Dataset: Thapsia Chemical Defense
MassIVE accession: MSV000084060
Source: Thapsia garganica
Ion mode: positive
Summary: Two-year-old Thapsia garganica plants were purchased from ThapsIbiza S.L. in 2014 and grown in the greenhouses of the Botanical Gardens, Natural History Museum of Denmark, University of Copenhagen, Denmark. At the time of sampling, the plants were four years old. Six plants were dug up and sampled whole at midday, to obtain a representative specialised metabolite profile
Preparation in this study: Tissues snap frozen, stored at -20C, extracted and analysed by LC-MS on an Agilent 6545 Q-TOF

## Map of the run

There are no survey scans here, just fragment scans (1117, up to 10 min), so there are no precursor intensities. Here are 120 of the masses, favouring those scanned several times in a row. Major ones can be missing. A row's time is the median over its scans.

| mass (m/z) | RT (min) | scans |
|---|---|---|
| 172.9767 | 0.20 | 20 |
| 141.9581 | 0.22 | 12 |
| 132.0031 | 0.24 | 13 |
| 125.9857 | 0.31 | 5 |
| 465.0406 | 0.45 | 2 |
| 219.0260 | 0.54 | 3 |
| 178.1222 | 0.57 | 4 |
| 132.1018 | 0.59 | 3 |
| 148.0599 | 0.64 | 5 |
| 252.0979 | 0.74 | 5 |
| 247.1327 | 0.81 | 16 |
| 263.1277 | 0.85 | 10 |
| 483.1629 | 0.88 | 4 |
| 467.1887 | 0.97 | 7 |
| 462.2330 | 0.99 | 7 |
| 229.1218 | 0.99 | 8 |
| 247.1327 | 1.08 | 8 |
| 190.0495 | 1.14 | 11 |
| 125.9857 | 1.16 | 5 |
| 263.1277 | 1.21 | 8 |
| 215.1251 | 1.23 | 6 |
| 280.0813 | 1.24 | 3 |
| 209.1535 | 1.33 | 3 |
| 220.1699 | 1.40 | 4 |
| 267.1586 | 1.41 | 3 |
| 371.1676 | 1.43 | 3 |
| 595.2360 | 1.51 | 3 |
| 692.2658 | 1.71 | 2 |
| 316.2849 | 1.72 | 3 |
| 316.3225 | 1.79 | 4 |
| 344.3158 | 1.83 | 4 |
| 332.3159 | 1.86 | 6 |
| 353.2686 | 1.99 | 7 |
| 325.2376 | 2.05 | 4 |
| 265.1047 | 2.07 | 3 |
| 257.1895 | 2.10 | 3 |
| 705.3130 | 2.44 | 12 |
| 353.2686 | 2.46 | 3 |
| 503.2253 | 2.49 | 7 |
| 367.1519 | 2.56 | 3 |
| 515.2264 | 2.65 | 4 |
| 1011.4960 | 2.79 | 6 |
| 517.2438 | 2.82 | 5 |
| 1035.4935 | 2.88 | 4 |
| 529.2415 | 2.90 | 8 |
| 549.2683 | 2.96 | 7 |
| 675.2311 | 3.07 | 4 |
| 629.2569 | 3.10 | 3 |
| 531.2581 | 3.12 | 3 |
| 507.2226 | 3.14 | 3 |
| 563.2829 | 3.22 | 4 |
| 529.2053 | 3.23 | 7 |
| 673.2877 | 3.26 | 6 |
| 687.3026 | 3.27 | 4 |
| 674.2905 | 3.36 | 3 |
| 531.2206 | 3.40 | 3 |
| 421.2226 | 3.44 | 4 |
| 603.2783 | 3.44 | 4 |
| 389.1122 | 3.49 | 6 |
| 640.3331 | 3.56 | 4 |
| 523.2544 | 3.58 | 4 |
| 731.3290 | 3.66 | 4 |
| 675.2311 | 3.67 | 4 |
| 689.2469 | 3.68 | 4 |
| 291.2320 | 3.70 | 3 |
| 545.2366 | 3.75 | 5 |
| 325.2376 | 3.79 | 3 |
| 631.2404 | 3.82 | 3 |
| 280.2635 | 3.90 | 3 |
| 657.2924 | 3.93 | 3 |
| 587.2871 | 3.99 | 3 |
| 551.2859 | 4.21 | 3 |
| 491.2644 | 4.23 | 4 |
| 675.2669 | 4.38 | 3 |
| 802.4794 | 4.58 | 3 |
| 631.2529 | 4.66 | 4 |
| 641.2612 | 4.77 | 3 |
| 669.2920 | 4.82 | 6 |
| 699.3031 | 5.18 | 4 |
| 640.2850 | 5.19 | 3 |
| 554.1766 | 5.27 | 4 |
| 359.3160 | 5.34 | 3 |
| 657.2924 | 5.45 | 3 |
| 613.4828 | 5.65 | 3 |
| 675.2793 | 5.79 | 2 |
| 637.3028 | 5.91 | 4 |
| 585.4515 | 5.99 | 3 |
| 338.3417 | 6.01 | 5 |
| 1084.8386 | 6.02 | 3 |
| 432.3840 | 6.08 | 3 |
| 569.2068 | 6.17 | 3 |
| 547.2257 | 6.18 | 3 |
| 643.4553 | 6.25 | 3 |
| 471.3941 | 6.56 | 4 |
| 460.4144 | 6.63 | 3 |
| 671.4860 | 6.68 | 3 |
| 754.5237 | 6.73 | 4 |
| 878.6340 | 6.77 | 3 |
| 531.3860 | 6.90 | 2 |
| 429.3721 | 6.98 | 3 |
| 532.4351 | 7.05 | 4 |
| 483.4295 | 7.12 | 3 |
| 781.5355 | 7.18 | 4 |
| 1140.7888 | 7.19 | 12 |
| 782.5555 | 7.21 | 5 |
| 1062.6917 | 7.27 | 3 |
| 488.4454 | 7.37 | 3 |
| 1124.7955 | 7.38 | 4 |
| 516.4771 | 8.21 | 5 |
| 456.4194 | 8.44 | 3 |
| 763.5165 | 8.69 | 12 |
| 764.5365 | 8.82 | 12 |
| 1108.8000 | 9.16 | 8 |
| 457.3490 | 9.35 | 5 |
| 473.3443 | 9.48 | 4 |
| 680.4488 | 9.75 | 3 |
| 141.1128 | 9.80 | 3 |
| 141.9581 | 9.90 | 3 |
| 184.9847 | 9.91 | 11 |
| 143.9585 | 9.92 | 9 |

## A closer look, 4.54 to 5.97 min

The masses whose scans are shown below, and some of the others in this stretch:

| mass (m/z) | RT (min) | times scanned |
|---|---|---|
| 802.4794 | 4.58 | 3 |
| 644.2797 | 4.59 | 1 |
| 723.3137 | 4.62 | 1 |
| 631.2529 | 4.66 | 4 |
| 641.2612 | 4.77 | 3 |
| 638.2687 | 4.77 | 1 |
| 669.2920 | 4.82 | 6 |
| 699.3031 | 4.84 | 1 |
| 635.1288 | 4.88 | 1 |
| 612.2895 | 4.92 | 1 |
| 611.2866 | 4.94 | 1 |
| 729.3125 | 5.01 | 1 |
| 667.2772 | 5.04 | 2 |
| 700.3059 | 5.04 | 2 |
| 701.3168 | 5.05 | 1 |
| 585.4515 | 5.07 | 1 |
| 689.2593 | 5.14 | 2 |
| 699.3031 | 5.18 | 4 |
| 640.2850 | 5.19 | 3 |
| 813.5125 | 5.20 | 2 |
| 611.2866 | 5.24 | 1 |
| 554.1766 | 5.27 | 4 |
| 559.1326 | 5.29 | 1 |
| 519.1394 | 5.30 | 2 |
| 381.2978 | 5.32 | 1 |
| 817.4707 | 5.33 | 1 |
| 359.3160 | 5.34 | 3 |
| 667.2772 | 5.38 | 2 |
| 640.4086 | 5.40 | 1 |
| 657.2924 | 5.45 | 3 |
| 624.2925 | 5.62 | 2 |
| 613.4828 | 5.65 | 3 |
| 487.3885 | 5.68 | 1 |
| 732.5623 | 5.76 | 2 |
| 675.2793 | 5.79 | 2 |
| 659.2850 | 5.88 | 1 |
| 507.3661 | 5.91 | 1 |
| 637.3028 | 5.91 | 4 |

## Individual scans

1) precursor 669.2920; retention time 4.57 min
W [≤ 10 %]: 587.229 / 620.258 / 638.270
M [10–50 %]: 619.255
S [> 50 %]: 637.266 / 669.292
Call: Best ion formula, uncertain: C37H41N4O8+.
Peak formulas, by exact mass: 587.229 = C35H31N4O5+ | 619.255 = C36H35N4O6+ | 637.266 = C36H37N4O7+ (CH4O lost) | 669.292 = C37H41N4O8+ (precursor)

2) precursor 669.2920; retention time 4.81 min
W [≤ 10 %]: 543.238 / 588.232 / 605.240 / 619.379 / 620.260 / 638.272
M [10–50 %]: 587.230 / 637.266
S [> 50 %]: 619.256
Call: Best ion formula, uncertain: C37H41N4O8+.
Peak formulas, by exact mass: 587.230 = C35H31N4O5+ | 619.256 = C36H35N4O6+ | 637.266 = C36H37N4O7+ (CH4O lost)

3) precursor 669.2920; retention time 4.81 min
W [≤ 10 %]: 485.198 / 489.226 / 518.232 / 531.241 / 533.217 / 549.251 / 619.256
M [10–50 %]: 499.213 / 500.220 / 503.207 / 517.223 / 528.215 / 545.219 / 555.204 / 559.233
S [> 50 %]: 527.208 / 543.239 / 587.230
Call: Likely formula C37H40N4O8 ([M+H]+, ion C37H41N4O8+).
Peak formulas, by exact mass: 489.226 = C31H29N4O2+ | 500.220 = C34H30NO3+ | 518.232 = C34H32NO4+ | 549.251 = C33H33N4O4+ | 555.204 = C34H27N4O4+ | 587.230 = C35H31N4O5+ | 619.256 = C36H35N4O6+

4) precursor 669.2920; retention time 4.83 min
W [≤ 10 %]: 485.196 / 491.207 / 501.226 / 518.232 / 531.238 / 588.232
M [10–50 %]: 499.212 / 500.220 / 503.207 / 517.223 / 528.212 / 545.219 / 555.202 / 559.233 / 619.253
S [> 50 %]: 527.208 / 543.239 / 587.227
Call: Likely formula C37H40N4O8 ([M+H]+, ion C37H41N4O8+).
Peak formulas, by exact mass: 485.196 = C30H29O6+ | 499.212 = C31H31O6+ | 518.232 = C34H32NO4+ | 587.227 = C35H31N4O5+ | 619.253 = C36H35N4O6+

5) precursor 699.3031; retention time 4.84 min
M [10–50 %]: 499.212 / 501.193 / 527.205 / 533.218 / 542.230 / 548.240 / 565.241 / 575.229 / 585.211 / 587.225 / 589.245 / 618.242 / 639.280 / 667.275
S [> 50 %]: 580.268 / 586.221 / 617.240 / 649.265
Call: Likely formula C38H42N4O9 ([M+H]+, ion C38H43N4O9+). This scan alone may not settle the call.
Peak formulas, by exact mass: 499.212 = C31H31O6+ | 501.193 = C24H29N4O8+ | 527.205 = C32H31O7+ | 586.221 = C37H32NO6+ | 617.240 = C36H33N4O6+ | 639.280 = C36H39N4O7+ (C2H4O2 lost) | 649.265 = C37H37N4O7+ | 667.275 = C37H39N4O8+ (CH4O lost)
Candidates for C38H42N4O9 [M+H]+, with the chance of each: COC(=O)CCC1=C(CC(=O)OC)c2cc3[nH]c(cc4nc(cc5[nH]c(cc1n2)c(CCC(=O)OC)c5CC(=O)OC)C(C)(C)C4=O)c(C)c3C, p=9% | COC(=O)CCC1=C(CC(=O)OC)c2cc3[nH]c(cc4nc(cc5[nH]c(cc1n2)c(CCC(=O)OC)c5CC(=O)OC)C(=O)C4(C)C)c(C)c3C, p=5% | other, p=86%

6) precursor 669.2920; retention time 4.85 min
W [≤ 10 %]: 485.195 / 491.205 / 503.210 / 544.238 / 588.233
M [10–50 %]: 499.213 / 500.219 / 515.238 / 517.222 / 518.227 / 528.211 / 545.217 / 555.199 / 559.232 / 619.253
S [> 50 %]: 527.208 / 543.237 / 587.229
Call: Likely formula C37H40N4O8 ([M+H]+, ion C37H41N4O8+).
Peak formulas, by exact mass: 485.195 = C30H29O6+ | 545.217 = C32H33O8+ | 587.229 = C35H31N4O5+ | 619.253 = C36H35N4O6+

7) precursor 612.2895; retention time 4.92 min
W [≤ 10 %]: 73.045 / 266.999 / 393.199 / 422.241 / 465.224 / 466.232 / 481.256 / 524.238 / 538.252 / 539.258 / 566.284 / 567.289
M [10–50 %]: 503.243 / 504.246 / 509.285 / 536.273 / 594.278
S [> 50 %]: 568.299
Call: Composition C35H39N4O6+; not identified further. The selected precursor is its M+1 isotope peak.

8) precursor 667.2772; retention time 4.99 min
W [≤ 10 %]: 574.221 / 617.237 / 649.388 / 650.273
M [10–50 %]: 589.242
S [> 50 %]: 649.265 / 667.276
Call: Likely formula C37H38N4O8 ([M+H]+, ion C37H39N4O8+). Likely class: Tetrapyrroles and derivatives.
Peak formulas, by exact mass: 589.242 = C35H33N4O5+ (C2H6O3 lost) | 617.237 = C36H33N4O6+ | 649.265 = C37H37N4O7+ (H2O lost) | 667.276 = C37H39N4O8+ (precursor)

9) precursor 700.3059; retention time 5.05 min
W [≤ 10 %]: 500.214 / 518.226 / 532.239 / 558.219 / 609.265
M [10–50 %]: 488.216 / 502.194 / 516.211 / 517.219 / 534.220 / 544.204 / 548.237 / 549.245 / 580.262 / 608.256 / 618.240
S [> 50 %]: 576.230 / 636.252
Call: Likely formula C38H42N4O9 ([M+H]+, ion C38H43N4O9+). The selected precursor is its M+1 isotope peak.

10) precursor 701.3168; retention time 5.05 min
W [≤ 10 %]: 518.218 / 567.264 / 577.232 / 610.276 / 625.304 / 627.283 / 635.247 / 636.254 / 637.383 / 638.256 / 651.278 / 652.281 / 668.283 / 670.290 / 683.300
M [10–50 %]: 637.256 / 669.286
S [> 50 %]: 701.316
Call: Best ion formula, uncertain: C38H45N4O9+. This scan alone may not settle the call.
Peak formulas, by exact mass: 577.232 = C35H33N2O6+ | 637.256 = C37H37N2O8+ | 651.278 = C37H39N4O7+ | 669.286 = C37H41N4O8+ (CH4O lost) | 701.316 = C38H45N4O9+ (precursor)
Candidates for C38H44N4O9 [M+H]+, with the chance of each: COC(=O)CCc1c(C)c2cc3nc(cc4nc(cc5[nH]c(cc1[nH]2)c(CCC(=O)OC)c5C)C(C)(CC(=O)OC)C4=O)C(C)(CC(=O)OC)C3, p=15% | COC(=O)CCc1c(CC(=O)OC)c2cc3nc(cc4nc(cc5[nH]c(cc1[nH]2)c(CCC(=O)OC)c5CC(=O)OC)C(C)(C)C4O)C(C)=C3C, p=9% | COC(=O)CCc1c(CC(=O)OC)c2cc3nc(cc4nc(cc5[nH]c(cc1[nH]2)c(CCC(=O)OC)c5CC(=O)OC)C(O)C4(C)C)C(C)=C3C, p=7% | COC(=O)CCC1=C(CC(=O)OC)c2cc3[nH]c(cc4nc(cc5[nH]c(cc1n2)c(CCC(=O)OC)c5CC(=O)OC)C(C)(C)C4O)c(C)c3C, p=4% | COC(=O)CCC1=C(CC(=O)OC)c2cc3[nH]c(cc4nc(cc5[nH]c(cc1n2)c(CCC(=O)OC)c5CC(=O)OC)C(O)C4(C)C)c(C)c3C, p=4% | other, p=61%

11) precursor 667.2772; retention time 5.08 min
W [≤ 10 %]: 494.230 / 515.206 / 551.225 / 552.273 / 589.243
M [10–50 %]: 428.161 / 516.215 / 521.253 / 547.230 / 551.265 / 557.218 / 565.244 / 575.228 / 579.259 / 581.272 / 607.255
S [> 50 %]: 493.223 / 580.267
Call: Likely formula C37H38N4O8 ([M+H]+, ion C37H39N4O8+). Likely class: Tetrapyrroles and derivatives. This scan alone may not settle the call.
Peak formulas, by exact mass: 516.215 = C34H30NO4+ | 551.225 = C32H31N4O5+ | 552.273 = C35H38NO5+ | 565.244 = C33H33N4O5+ | 575.228 = C34H31N4O5+ (C3H8O3 lost) | 579.259 = C34H35N4O5+ (C3H4O3 lost) | 589.243 = C35H33N4O5+ (C2H6O3 lost) | 607.255 = C35H35N4O6+ (C2H4O2 lost)

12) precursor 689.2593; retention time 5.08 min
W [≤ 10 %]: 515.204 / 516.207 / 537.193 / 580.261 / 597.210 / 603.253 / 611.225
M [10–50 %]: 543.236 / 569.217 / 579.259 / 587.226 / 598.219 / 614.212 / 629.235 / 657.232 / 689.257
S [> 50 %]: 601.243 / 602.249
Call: Likely formula C37H38N4O8 ([M+Na]+, ion C37H38N4NaO8+). This ion alone may not settle the call.
Peak formulas, by exact mass: 614.212 = C36H33NNaO7+ (CH5N3O lost) | 629.235 = C35H34N4NaO6+ (C2H4O2 lost) | 657.232 = C36H34N4NaO7+ (CH4O lost) | 689.257 = C37H38N4NaO8+ (precursor)

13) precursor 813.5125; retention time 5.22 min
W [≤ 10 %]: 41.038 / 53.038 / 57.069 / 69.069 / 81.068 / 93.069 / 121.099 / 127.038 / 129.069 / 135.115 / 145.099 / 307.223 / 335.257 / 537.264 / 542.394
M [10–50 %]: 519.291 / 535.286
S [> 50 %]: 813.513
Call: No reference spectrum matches. No confident formula. Small ions: 129.069 C10H9+, 69.069 C5H9+, 57.069 C4H9+, 53.038 C4H5+, 41.038 C3H5+.

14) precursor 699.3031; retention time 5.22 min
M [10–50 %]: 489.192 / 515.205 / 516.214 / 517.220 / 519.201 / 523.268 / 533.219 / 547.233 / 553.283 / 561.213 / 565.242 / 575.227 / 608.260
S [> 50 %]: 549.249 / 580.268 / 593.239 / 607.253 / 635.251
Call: Likely formula C38H42N4O9 ([M+H]+, ion C38H43N4O9+). Likely class: Tetrapyrroles and derivatives. This scan alone may not settle the call.
Peak formulas, by exact mass: 515.205 = C31H31O7+ | 575.227 = C33H35O9+ | 593.239 = C34H33N4O6+ | 607.253 = C35H35N4O6+ (C3H8O3 lost) | 635.251 = C36H35N4O7+
Candidates for C38H42N4O9 [M+H]+, with the chance of each: COC(=O)CCC1=C(CC(=O)OC)c2cc3[nH]c(cc4nc(cc5[nH]c(cc1n2)c(CCC(=O)OC)c5CC(=O)OC)C(C)(C)C4=O)c(C)c3C, p=8% | COC(=O)CCC1=C(CC(=O)OC)c2cc3[nH]c(cc4nc(cc5[nH]c(cc1n2)c(CCC(=O)OC)c5CC(=O)OC)C(=O)C4(C)C)c(C)c3C, p=7% | CCc1c(C)c2cc3[nH]c(cc4nc(c(C(C(=O)OC)C(=O)OC)c5nc(cc1[nH]2)C(C)=C5C(=O)OC)C(CCC(=O)OC)C4C)c(C)c3C=O (in silico), p=4% | other, p=81%

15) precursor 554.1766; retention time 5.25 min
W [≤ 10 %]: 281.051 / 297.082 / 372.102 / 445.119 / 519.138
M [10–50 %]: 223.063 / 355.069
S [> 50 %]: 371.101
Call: Likely siloxane background ion.

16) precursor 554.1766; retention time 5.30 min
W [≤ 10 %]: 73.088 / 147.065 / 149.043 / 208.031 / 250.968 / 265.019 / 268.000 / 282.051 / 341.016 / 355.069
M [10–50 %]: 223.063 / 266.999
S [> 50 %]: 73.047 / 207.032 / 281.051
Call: Likely siloxane background ion.

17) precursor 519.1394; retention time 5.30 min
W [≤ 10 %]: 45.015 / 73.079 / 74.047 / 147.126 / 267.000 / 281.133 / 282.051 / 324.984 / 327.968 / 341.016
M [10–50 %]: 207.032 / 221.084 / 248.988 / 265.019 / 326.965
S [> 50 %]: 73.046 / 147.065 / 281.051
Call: Likely siloxane background ion.

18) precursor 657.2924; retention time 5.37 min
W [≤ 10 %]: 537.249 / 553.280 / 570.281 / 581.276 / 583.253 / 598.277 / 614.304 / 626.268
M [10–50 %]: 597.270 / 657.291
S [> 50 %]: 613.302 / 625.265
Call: Best ion formula, uncertain: C36H41N4O8+. This scan alone may not settle the call.
Peak formulas, by exact mass: 581.276 = C34H37N4O5+ (C2H4O3 lost) | 597.270 = C34H37N4O6+ (C2H4O2 lost) | 613.302 = C35H41N4O6+ (CO2 lost) | 625.265 = C35H37N4O7+ (CH4O lost) | 657.291 = C36H41N4O8+ (precursor)

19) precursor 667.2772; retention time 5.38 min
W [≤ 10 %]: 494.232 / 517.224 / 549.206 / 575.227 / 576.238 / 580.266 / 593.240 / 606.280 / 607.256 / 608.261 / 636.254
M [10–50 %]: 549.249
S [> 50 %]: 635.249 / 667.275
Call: Likely formula C37H38N4O8 ([M+H]+, ion C37H39N4O8+). Likely class: Tetrapyrroles and derivatives.
Peak formulas, by exact mass: 593.240 = C34H33N4O6+ (C3H6O2 lost) | 607.256 = C35H35N4O6+ (C2H4O2 lost) | 635.249 = C36H35N4O7+ (CH4O lost) | 667.275 = C37H39N4O8+ (precursor)

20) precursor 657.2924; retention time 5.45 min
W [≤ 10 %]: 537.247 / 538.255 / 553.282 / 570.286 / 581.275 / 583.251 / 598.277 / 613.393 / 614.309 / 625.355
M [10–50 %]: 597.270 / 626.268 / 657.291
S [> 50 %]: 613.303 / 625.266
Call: Best ion formula, uncertain: C36H41N4O8+. This scan alone may not settle the call.
Peak formulas, by exact mass: 553.282 = C33H37N4O4+ | 581.275 = C34H37N4O5+ (C2H4O3 lost) | 597.270 = C34H37N4O6+ (C2H4O2 lost) | 613.303 = C35H41N4O6+ (CO2 lost) | 625.266 = C35H37N4O7+ (CH4O lost) | 657.291 = C36H41N4O8+ (precursor)

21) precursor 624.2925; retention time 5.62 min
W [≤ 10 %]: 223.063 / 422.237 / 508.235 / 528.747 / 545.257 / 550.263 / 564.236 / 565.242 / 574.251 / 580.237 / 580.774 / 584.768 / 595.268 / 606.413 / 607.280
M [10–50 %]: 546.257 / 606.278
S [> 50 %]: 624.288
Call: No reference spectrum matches. Formula candidates: C33H42N3O9+ 0.14. Losses from the precursor: H2O to 606.278.

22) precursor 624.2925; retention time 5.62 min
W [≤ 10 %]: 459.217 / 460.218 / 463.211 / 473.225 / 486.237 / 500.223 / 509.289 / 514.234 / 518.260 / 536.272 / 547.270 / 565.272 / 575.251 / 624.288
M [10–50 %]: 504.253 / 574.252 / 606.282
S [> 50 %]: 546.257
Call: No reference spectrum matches. Formula candidates: C30H46N3O9S+ 0.10. Losses from the precursor: H2O to 606.282.

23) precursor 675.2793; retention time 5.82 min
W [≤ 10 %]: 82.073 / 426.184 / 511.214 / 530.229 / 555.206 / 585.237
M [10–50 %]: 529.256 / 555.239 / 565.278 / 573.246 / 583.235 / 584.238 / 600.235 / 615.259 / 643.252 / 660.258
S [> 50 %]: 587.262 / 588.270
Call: Likely formula C37H40N4O7 ([M+Na]+, ion C37H40N4NaO7+). This scan alone may not settle the call.
Peak formulas, by exact mass: 555.206 = C30H32N2NaO7+ | 600.235 = C36H35NNaO6+ (CH5N3O lost) | 643.252 = C36H36N4NaO6+ (CH4O lost) | 660.258 = C36H37N4NaO7+•
Candidates for C37H40N4O7 [M+Na]+, with the chance of each: C=Cc1c(C)c2cc3nc(c(C(=O)C(=O)OC)c4[nH]c(cc5nc(cc1[nH]2)C(C)=C5CC)c(C)c4C(=O)OC)C(CCC(=O)OC)C3C, p=25% | C=Cc1c(C)c2cc3nc(c4c5nc(cc6[nH]c(cc1[nH]2)c(C)c6CC)C(C)=C5C(=O)OC4(OC)C(=O)OC)C(CCC(=O)OC)C3C, p=11% | other, p=64%

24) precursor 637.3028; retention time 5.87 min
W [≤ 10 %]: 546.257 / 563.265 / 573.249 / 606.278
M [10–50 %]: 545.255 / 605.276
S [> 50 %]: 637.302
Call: Likely formula C37H40N4O6 ([M+H]+, ion C37H41N4O6+). Likely class: Tetrapyrroles and derivatives.
Peak formulas, by exact mass: 545.255 = C34H33N4O3+ (C3H8O3 lost) | 573.249 = C35H33N4O4+ | 605.276 = C36H37N4O5+ (CH4O lost) | 637.302 = C37H41N4O6+ (precursor)
Candidates for C37H40N4O6 [M+H]+, with the chance of each: C=Cc1c2[nH]c(c1C)C=C1NC(=C3c4[nH]c(c(C)c4C(=O)C3C(=O)OC)C=c3[nH]c(c(C=O)c3CC)=C2)C(CCC(=O)OCC)C1C, p=8% | C=Cc1c(C)c2cc3nc(c(CC(=O)OC)c4nc(cc5[nH]c(cc1[nH]2)c(C)c5CC)C(C)=C4C(=O)OC)C(CCC(=O)OC)=C3C (in silico), p=8% | other, p=84%

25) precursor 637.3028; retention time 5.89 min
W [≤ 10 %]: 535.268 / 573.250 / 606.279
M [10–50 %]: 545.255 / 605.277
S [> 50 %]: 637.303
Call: Likely formula C37H40N4O6 ([M+H]+, ion C37H41N4O6+). Likely class: Tetrapyrroles and derivatives.
Peak formulas, by exact mass: 545.255 = C34H33N4O3+ (C3H8O3 lost) | 573.250 = C35H33N4O4+ | 605.277 = C36H37N4O5+ (CH4O lost) | 637.303 = C37H41N4O6+ (precursor)
Candidates for C37H40N4O6 [M+H]+, with the chance of each: C=Cc1c2[nH]c(c1C)C=C1NC(=C3c4[nH]c(c(C)c4C(=O)C3C(=O)OC)C=c3[nH]c(c(C=O)c3CC)=C2)C(CCC(=O)OCC)C1C, p=8% | C=Cc1c(C)c2cc3nc(c(CC(=O)OC)c4nc(cc5[nH]c(cc1[nH]2)c(C)c5CC)C(C)=C4C(=O)OC)C(CCC(=O)OC)=C3C (in silico), p=8% | other, p=84%

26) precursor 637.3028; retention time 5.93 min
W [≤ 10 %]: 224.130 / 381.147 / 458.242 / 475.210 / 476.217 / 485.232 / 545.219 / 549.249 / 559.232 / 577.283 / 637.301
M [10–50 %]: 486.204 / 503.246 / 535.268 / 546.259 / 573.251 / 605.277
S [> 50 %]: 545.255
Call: Best ion formula, uncertain: C37H41N4O6+. Likely class: Tetrapyrroles and derivatives.
Peak formulas, by exact mass: 381.147 = C26H21O3+ | 458.242 = C28H32N3O3+ | 503.246 = C32H31N4O2+ | 535.268 = C33H35N4O3+ | 545.255 = C34H33N4O3+ (C3H8O3 lost) | 549.249 = C33H33N4O4+ (C4H8O2 lost) | 559.232 = C34H31N4O4+ | 573.251 = C35H33N4O4+ | 577.283 = C35H37N4O4+ (C2H4O2 lost) | 605.277 = C36H37N4O5+ (CH4O lost) | 637.301 = C37H41N4O6+ (precursor)
Candidates for C37H40N4O6 [M+H]+, with the chance of each: C=Cc1c(C)c2cc3[nH]c(cc4nc(c(CC(=O)OC)c5nc(cc1[nH]2)C(C)=C5C(=O)OC)C(CCC(=O)OC)C4C)c(C)c3C=C, p=19% | C=Cc1c2[nH]c(c1C)C=C1NC(=C3c4[nH]c(c(C)c4C(=O)C3C(=O)OC)C=c3[nH]c(c(C=O)c3CC)=C2)C(CCC(=O)OCC)C1C, p=8% | C=Cc1c(C)c2cc3nc(c(CC(=O)OC)c4nc(cc5[nH]c(cc1[nH]2)c(C)c5CC)C(C)=C4C(=O)OC)C(=CCC(=O)OC)C3C, p=7% | C=Cc1c(C)c2cc3nc(c(CCC(=O)OC)c4nc(cc5[nH]c(cc1[nH]2)c(C)c5CC)C(C)=C4C(=O)OC)C(CCC(=O)O)=C3C, p=7% | other, p=59%

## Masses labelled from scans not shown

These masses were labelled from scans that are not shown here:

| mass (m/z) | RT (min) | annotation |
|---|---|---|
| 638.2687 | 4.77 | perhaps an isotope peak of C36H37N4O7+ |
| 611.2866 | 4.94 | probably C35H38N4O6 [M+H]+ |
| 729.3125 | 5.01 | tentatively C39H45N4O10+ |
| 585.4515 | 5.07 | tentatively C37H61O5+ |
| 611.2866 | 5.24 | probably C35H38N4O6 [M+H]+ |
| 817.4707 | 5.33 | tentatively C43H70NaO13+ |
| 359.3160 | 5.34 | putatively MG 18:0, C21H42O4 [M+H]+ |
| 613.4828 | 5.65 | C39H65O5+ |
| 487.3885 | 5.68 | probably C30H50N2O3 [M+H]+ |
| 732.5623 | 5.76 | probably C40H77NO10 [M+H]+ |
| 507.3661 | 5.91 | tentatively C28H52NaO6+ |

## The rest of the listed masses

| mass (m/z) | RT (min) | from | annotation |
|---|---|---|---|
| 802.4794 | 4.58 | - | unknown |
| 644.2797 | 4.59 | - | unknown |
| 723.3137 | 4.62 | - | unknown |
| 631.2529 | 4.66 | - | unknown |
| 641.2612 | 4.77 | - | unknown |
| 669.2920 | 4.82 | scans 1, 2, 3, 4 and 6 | probably C37H40N4O8 [M+H]+ |
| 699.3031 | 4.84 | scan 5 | probably C38H42N4O9 [M+H]+ |
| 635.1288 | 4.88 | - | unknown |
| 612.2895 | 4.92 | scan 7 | perhaps an isotope peak of C35H39N4O6+ |
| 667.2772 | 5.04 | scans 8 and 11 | probably C37H38N4O8 [M+H]+ |
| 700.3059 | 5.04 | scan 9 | perhaps an isotope peak of C38H43N4O9+ |
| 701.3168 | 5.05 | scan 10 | tentatively C38H45N4O9+ |
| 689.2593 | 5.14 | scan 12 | probably C37H38N4O8 [M+Na]+ |
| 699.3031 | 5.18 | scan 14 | probably C38H42N4O9 [M+H]+ |
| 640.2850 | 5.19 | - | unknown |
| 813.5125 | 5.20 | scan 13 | unknown |
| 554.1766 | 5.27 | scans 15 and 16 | probably a siloxane background ion |
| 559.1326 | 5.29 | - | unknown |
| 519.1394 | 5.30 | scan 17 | probably a siloxane background ion |
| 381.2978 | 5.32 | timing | probably [M+Na]+ of the molecule that gives 359.3160 (putatively MG 18:0) |
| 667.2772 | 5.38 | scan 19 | probably C37H38N4O8 [M+H]+ |
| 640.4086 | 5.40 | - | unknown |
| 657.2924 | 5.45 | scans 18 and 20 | tentatively C36H41N4O8+ |
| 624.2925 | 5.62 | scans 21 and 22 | unknown |
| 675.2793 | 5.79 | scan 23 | probably C37H40N4O7 [M+Na]+ |
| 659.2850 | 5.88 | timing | probably [M+Na]+ of the molecule that gives 637.3028 (C37H40N4O6) |
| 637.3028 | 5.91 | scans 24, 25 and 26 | probably C37H40N4O6 [M+H]+ |

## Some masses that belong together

- At 5.34 min, 2 masses probably come from one molecule, putatively MG 18:0 (C21H42O4): 359.3160 [M+H]+ and 381.2978 [M+Na]+.
- At 5.91 min, 2 masses probably come from one molecule, C37H40N4O6: 637.3028 [M+H]+ and 659.2850 [M+Na]+.